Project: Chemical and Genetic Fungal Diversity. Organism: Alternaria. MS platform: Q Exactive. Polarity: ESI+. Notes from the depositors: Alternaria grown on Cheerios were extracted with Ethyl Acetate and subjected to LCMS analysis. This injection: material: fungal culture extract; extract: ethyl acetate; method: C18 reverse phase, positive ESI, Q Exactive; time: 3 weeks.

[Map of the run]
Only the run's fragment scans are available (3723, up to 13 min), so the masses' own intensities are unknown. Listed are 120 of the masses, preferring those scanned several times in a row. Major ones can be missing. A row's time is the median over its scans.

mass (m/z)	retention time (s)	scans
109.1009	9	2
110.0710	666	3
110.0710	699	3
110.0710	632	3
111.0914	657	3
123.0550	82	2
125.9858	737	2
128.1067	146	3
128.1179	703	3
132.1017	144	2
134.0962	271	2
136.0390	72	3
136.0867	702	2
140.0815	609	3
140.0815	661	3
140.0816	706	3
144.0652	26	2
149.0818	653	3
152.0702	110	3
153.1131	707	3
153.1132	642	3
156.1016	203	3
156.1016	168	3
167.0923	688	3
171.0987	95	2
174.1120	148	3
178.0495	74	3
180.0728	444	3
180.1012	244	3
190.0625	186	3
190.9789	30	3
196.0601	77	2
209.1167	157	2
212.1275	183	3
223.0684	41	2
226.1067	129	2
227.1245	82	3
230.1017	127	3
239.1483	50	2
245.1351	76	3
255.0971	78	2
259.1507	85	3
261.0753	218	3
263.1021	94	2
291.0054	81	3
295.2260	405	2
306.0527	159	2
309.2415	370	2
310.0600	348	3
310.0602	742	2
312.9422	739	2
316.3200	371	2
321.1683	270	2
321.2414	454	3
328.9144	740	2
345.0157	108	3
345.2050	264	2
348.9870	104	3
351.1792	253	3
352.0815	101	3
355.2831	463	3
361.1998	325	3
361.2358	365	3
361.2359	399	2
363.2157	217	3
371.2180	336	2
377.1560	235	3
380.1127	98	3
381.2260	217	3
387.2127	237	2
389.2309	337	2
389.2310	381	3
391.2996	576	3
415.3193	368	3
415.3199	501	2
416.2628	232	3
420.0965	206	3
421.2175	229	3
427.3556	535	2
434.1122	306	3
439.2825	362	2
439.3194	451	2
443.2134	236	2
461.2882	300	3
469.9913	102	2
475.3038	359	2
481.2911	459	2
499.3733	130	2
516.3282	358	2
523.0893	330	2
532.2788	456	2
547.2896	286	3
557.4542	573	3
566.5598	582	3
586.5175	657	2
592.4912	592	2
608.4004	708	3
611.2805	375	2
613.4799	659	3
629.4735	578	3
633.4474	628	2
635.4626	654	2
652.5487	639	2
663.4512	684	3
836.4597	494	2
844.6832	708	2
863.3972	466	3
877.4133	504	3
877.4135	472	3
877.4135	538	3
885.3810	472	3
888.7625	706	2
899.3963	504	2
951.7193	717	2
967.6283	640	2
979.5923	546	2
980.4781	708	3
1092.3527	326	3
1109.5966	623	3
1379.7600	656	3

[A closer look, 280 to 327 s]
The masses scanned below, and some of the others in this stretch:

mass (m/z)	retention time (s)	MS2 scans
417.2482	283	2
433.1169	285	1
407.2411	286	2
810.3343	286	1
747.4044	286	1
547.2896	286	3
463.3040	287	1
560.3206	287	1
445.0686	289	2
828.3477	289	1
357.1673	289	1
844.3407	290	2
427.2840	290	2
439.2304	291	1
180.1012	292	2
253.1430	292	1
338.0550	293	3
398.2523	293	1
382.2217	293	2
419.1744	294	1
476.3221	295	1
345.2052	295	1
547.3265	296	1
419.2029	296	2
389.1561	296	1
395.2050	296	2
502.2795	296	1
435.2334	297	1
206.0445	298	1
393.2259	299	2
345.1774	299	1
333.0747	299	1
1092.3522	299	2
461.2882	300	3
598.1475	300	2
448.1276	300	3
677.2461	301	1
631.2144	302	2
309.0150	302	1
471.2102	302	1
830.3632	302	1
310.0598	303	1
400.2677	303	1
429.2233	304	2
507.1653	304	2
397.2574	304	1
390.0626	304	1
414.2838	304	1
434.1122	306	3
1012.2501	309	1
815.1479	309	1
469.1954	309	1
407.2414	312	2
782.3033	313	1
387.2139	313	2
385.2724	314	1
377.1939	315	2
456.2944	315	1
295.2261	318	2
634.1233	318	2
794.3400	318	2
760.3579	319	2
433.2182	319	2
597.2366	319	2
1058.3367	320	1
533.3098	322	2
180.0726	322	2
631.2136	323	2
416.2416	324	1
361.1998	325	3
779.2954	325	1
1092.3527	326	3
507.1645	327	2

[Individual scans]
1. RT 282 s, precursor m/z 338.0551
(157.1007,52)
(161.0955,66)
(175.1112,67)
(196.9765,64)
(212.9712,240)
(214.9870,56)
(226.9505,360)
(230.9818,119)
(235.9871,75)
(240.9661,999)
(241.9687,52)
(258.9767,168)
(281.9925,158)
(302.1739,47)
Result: Reads as inorganic or metal-containing ion. A better scan would help confirm this.

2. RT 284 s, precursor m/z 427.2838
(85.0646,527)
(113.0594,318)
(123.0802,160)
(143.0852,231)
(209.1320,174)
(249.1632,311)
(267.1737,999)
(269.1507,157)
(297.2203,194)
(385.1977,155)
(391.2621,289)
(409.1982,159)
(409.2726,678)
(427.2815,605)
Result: Composition C27H39O4+; not identified further. Likely class: Steroids and steroid derivatives.
Peak formulas, by exact mass: m/z 85.0646 C5H9O+ | m/z 113.0594 C6H9O2+ | m/z 123.0802 C8H11O+ | m/z 143.0852 C11H11+ | m/z 209.1320 C16H17+ | m/z 249.1632 C19H21+ | m/z 267.1737 C19H23O+ | m/z 297.2203 C21H29O+ | m/z 391.2621 C27H35O2+ (2 H2O lost) | m/z 409.2726 C27H37O3+ (H2O lost) | m/z 427.2815 C27H39O4+ (precursor)

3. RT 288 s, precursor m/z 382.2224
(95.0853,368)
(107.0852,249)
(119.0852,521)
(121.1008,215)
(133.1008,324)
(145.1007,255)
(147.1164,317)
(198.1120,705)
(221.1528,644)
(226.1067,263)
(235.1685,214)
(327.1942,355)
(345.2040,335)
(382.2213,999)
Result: Best ion formula, uncertain: C20H32NO6+. A better scan would help confirm this.
Peak formulas, by exact mass: m/z 95.0853 C7H11+ | m/z 107.0852 C8H11+ | m/z 119.0852 C9H11+ | m/z 121.1008 C9H13+ | m/z 133.1008 C10H13+ | m/z 145.1007 C11H13+ | m/z 147.1164 C11H15+ | m/z 198.1120 C10H16NO3+ | m/z 221.1528 C14H21O2+ | m/z 226.1067 C11H16NO4+ | m/z 235.1685 C15H23O2+ | m/z 382.2213 C20H32NO6+ (precursor)

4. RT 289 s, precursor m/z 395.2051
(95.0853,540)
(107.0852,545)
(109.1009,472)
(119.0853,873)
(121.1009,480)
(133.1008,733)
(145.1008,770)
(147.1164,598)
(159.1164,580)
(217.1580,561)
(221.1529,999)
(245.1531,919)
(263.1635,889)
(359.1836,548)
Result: Ion C21H31O7+, likely [M+H]+ of C21H30O7; structure open. A better scan would help confirm this.
Peak formulas, by exact mass: m/z 95.0853 C7H11+ | m/z 107.0852 C8H11+ | m/z 109.1009 C8H13+ | m/z 119.0853 C9H11+ | m/z 121.1009 C9H13+ | m/z 133.1008 C10H13+ | m/z 145.1008 C11H13+ | m/z 147.1164 C11H15+ | m/z 159.1164 C12H15+ | m/z 217.1580 C15H21O+ | m/z 221.1529 C14H21O2+ | m/z 245.1531 C16H21O2+ | m/z 263.1635 C16H23O3+ | m/z 359.1836 C21H27O5+ (2 H2O lost)
Candidates for C21H30O7 [M+H]+, with the chance of each: Emerone C, Cc1oc(=O)c2c(c1C)OC1(C)C(C2)C(C)C(C)(O)OC1C(O)C(=O)C(C)C 0.28 | none of these 0.72

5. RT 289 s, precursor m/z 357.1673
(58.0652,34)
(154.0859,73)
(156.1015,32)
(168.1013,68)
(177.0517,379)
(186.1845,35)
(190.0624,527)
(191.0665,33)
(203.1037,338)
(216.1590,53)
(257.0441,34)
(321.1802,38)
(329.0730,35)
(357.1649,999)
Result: Ion C19H26NaO5+, likely [M+Na]+ of C19H26O5; structure open. A better scan would help confirm this.
Peak formulas, by exact mass: m/z 177.0517 C8H10NaO3+ | m/z 190.0624 C11H10O3+• | m/z 203.1037 C11H16NaO2+ | m/z 357.1649 C19H26NaO5+ (precursor)

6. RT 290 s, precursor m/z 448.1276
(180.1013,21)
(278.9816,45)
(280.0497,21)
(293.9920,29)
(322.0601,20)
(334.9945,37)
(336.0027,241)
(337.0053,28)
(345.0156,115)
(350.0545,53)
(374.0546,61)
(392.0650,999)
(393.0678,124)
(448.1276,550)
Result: Reads as metal adduct ion.

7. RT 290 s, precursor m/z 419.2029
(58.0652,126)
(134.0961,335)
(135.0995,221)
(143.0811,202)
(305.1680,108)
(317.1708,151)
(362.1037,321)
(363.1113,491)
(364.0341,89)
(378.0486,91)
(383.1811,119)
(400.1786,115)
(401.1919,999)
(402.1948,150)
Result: Ion C21H32NaO7+, likely [M+Na]+ of C21H32O7; structure open.

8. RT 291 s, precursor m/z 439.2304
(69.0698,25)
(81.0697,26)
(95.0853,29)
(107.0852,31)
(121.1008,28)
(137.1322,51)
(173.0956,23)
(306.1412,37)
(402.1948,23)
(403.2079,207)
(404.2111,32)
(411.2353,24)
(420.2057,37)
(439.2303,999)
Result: Precursor loses CO to 411.2353. By mass alone: 137.1322 C10H17+, 121.1008 C9H13+, 107.0852 C8H11+, 95.0853 C7H11+, 81.0697 C6H9+, 69.0698 C5H9+.

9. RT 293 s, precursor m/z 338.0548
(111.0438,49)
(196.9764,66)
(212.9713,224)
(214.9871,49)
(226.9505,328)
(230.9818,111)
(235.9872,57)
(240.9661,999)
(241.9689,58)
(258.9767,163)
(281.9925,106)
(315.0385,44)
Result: Reads as inorganic or metal-containing ion.

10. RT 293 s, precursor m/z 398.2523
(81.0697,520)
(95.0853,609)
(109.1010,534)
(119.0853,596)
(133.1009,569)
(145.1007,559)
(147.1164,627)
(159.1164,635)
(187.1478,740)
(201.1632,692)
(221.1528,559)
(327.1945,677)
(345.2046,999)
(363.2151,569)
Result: Best ion formula, uncertain: C21H36NO6+.
Peak formulas, by exact mass: m/z 81.0697 C6H9+ | m/z 95.0853 C7H11+ | m/z 109.1010 C8H13+ | m/z 119.0853 C9H11+ | m/z 133.1009 C10H13+ | m/z 145.1007 C11H13+ | m/z 147.1164 C11H15+ | m/z 159.1164 C12H15+ | m/z 187.1478 C14H19+ | m/z 201.1632 C15H21+ | m/z 221.1528 C14H21O2+ | m/z 327.1945 C21H27O3+ | m/z 345.2046 C21H29O4+ (2 H2O + NH3 lost) | m/z 363.2151 C21H31O5+ (H2O + NH3 lost)

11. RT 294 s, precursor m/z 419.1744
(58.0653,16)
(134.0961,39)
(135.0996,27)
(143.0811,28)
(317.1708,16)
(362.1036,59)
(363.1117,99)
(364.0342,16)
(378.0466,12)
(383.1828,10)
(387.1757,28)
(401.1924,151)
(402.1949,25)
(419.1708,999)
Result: Precursor loses C4H8 to 363.1117. By mass alone: 143.0811 C6H11N2O2+, 134.0961 C9H12N+, 58.0653 C3H8N+.

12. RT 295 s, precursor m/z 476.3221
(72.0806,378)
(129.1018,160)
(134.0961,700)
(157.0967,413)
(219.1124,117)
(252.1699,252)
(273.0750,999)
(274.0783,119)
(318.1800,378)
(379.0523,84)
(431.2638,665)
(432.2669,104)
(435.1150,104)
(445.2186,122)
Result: Precursor loses C2H7N to 431.2638. By mass alone: 157.0967 C7H13N2O2+, 134.0961 C9H12N+, 129.1018 C6H13N2O+, 72.0806 C4H10N+.

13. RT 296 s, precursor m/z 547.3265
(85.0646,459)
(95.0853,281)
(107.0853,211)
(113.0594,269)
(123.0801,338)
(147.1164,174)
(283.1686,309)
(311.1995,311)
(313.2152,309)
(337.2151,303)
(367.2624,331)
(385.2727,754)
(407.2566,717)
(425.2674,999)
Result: Ion C31H47O8+, likely [M+H]+ of C31H46O8; structure open. A better scan would help confirm this.
Peak formulas, by exact mass: m/z 85.0646 C5H9O+ | m/z 95.0853 C7H11+ | m/z 107.0853 C8H11+ | m/z 113.0594 C6H9O2+ | m/z 123.0801 C8H11O+ | m/z 147.1164 C11H15+ | m/z 283.1686 C19H23O2+ | m/z 311.1995 C21H27O2+ | m/z 313.2152 C21H29O2+ | m/z 337.2151 C23H29O2+ | m/z 367.2624 C25H35O2+ | m/z 385.2727 C25H37O3+ | m/z 425.2674 C27H37O4+

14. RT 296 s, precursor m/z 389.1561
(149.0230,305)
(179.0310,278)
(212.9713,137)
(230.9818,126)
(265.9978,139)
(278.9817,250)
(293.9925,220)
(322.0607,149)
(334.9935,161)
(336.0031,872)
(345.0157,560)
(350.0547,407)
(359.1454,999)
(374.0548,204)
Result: Best ion formula, uncertain: C19H26NaO7+. Some main peaks are unassigned, so the spectrum may be mixed.

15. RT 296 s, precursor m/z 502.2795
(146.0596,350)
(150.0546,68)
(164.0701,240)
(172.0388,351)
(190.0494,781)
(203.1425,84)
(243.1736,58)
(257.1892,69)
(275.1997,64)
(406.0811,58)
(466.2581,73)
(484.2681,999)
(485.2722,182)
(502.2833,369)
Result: Ion C28H40NO7+, likely [M+H]+ of C28H39NO7; structure open.
Peak formulas, by exact mass: m/z 146.0596 C9H8NO+ | m/z 150.0546 C8H8NO2+ | m/z 164.0701 C9H10NO2+ | m/z 172.0388 C10H6NO2+ | m/z 190.0494 C10H8NO3+ | m/z 203.1425 C14H19O+ | m/z 243.1736 C17H23O+ | m/z 257.1892 C18H25O+ | m/z 275.1997 C18H27O2+ | m/z 466.2581 C28H36NO5+ (2 H2O lost) | m/z 484.2681 C28H38NO6+ (H2O lost) | m/z 502.2833 C28H40NO7+ (precursor)

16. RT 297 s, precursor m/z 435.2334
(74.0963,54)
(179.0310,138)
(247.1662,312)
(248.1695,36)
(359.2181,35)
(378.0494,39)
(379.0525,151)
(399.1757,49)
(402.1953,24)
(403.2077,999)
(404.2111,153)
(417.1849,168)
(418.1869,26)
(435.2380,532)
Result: Precursor loses CH4O to 403.2077. By mass alone: 74.0963 C4H12N+.

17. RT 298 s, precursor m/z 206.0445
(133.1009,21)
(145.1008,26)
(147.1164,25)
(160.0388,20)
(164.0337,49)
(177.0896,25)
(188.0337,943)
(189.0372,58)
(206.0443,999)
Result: Best ion formula, uncertain: C10H8NO4+.
Peak formulas, by exact mass: m/z 164.0337 C8H6NO3+ (C2H2O lost) | m/z 188.0337 C10H6NO3+ (H2O lost) | m/z 206.0443 C10H8NO4+ (precursor)

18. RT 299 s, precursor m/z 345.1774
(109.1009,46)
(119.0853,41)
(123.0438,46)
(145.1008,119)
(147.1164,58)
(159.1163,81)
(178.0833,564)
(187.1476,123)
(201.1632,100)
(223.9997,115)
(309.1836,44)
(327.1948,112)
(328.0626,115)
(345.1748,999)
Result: By mass alone: 159.1163 C12H15+, 147.1164 C11H15+, 145.1008 C11H13+, 123.0438 C7H7O2+, 119.0853 C9H11+, 109.1009 C8H13+.

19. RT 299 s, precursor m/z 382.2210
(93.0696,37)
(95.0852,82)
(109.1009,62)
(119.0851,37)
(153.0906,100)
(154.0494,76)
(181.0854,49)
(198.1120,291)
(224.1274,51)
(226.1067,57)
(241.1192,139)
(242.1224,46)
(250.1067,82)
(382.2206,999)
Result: Best ion formula, uncertain: C20H32NO6+. A better scan would help confirm this.
Peak formulas, by exact mass: m/z 93.0696 C7H9+ | m/z 95.0852 C7H11+ | m/z 109.1009 C8H13+ | m/z 119.0851 C9H11+ | m/z 153.0906 C9H13O2+ | m/z 154.0494 C7H8NO3+ | m/z 181.0854 C10H13O3+ | m/z 198.1120 C10H16NO3+ | m/z 224.1274 C12H18NO3+ | m/z 226.1067 C11H16NO4+ | m/z 250.1067 C13H16NO4+ | m/z 382.2206 C20H32NO6+ (precursor)

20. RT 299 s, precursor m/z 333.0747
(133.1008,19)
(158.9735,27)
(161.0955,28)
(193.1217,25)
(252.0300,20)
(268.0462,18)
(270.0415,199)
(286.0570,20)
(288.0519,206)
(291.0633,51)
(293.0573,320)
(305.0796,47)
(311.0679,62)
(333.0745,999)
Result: Best ion formula, uncertain: C20H13O5+. A better scan would help confirm this.

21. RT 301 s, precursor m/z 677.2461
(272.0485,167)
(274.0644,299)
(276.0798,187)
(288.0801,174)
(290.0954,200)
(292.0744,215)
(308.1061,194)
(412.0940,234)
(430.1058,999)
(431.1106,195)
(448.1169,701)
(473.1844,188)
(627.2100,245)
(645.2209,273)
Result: Precursor loses CH4O to 645.2209.

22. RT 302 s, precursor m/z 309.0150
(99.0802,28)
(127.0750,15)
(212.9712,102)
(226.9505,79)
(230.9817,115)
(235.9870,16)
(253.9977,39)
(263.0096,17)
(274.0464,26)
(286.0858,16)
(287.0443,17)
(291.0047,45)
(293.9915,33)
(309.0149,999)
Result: Precursor loses H2O to 291.0047, CH2O2 to 263.0096. By mass alone: 99.0802 C6H11O+.

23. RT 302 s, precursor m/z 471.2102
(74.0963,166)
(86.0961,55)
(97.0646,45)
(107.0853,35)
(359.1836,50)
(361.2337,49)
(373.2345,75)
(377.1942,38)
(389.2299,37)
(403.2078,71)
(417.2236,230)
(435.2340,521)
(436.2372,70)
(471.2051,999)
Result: Precursor loses HCl to 435.2340, H3PO4 to 373.2345. By mass alone: 107.0853 C8H11+, 97.0646 C6H9O+, 86.0961 C5H12N+, 74.0963 C4H12N+.

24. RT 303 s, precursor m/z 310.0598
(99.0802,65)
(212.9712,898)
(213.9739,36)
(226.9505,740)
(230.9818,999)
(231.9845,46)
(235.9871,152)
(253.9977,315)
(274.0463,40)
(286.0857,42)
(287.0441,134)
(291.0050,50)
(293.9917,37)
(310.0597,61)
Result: Reads as inorganic or metal-containing ion.

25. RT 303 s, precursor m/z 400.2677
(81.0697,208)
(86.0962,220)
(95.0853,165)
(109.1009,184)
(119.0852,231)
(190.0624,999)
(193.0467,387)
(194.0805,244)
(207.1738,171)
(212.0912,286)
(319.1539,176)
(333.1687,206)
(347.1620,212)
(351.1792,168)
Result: Best ion formula, uncertain: C21H38NO6+.
Peak formulas, by exact mass: m/z 81.0697 C6H9+ | m/z 86.0962 C5H12N+ | m/z 95.0853 C7H11+ | m/z 109.1009 C8H13+ | m/z 119.0852 C9H11+ | m/z 190.0624 C11H10O3+• | m/z 194.0805 C10H12NO3+ | m/z 207.1738 C14H23O+ | m/z 212.0912 C10H14NO4+

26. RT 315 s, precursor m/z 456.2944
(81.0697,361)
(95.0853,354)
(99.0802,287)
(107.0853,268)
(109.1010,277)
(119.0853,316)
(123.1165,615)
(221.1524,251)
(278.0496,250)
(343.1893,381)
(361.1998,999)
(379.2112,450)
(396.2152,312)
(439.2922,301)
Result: Best ion formula, uncertain: C24H42NO7+.
Peak formulas, by exact mass: m/z 81.0697 C6H9+ | m/z 95.0853 C7H11+ | m/z 99.0802 C6H11O+ | m/z 107.0853 C8H11+ | m/z 109.1010 C8H13+ | m/z 119.0853 C9H11+ | m/z 123.1165 C9H15+ | m/z 221.1524 C14H21O2+ | m/z 343.1893 C21H27O4+ | m/z 361.1998 C21H29O5+ | m/z 379.2112 C21H31O6+ | m/z 439.2922 C24H41NO6+•

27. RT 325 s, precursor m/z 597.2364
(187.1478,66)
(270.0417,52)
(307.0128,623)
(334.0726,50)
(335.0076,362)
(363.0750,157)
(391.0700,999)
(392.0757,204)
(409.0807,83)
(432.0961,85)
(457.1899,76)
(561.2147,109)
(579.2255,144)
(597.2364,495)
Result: Precursor loses H2O to 579.2255, 2 H2O to 561.2147. Ranked ion formulas (unconfirmed): C30H37N4O7S+ 0.25.

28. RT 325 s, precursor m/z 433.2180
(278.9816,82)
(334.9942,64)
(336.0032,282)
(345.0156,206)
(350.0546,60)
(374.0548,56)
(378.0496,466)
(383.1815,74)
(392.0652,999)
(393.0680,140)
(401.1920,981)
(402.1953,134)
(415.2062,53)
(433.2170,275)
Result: Best ion formula, uncertain: C22H34NaO7+. Some main peaks are unassigned, so the spectrum may be mixed.

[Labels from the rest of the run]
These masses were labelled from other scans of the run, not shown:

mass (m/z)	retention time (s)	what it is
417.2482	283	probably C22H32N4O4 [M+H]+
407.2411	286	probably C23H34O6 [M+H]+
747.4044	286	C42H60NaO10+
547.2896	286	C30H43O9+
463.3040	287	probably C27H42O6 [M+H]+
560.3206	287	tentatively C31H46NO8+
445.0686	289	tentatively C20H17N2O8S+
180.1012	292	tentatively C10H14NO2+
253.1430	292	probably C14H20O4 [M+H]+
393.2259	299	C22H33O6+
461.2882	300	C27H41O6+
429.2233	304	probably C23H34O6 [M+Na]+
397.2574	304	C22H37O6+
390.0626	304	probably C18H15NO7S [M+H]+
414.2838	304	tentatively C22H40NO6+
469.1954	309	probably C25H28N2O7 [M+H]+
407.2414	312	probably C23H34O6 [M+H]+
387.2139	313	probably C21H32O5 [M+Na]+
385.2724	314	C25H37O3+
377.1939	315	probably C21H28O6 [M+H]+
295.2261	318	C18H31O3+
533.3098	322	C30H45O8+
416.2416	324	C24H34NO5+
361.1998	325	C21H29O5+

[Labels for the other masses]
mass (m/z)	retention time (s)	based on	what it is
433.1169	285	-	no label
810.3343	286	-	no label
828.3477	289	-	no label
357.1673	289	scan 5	probably C19H26O5 [M+Na]+
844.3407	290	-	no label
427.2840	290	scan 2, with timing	probably [M+H-2H2O]+ of the molecule that gives 463.3040 (C27H42O6)
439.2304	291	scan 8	no label
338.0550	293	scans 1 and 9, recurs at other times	probably an inorganic or metal-containing ion (perhaps background, or a peak's tail)
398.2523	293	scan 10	tentatively C21H36NO6+
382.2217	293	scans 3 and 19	tentatively C20H32NO6+
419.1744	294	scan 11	no label
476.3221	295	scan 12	no label
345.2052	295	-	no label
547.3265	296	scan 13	probably C31H46O8 [M+H]+
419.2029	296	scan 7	probably C21H32O7 [M+Na]+
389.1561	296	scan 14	tentatively C19H26NaO7+ (the spectrum may be mixed)
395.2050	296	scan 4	probably C21H30O7 [M+H]+
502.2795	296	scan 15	probably C28H39NO7 [M+H]+
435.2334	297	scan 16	no label
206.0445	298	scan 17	tentatively C10H8NO4+
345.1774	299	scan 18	no label
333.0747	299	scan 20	tentatively C20H13O5+
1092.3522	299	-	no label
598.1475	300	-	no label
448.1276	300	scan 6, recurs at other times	probably a metal adduct ion (perhaps background, or a peak's tail)
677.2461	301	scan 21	no label
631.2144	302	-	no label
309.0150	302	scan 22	no label
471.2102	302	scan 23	no label
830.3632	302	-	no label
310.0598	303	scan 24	probably an inorganic or metal-containing ion
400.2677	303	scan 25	tentatively C21H38NO6+
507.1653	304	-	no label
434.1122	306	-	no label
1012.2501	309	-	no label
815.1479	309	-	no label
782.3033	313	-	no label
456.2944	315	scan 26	tentatively C24H42NO7+
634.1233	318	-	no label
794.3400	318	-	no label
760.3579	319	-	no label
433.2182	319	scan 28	tentatively C22H34NaO7+ (the spectrum may be mixed)
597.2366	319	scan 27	no label
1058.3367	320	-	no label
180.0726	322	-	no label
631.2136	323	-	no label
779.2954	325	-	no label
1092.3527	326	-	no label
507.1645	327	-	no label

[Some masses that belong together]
- At 287 s, 2 masses probably come from one molecule, C27H42O6: 463.3040 [M+H]+ and 427.2840 [M+H-2H2O]+.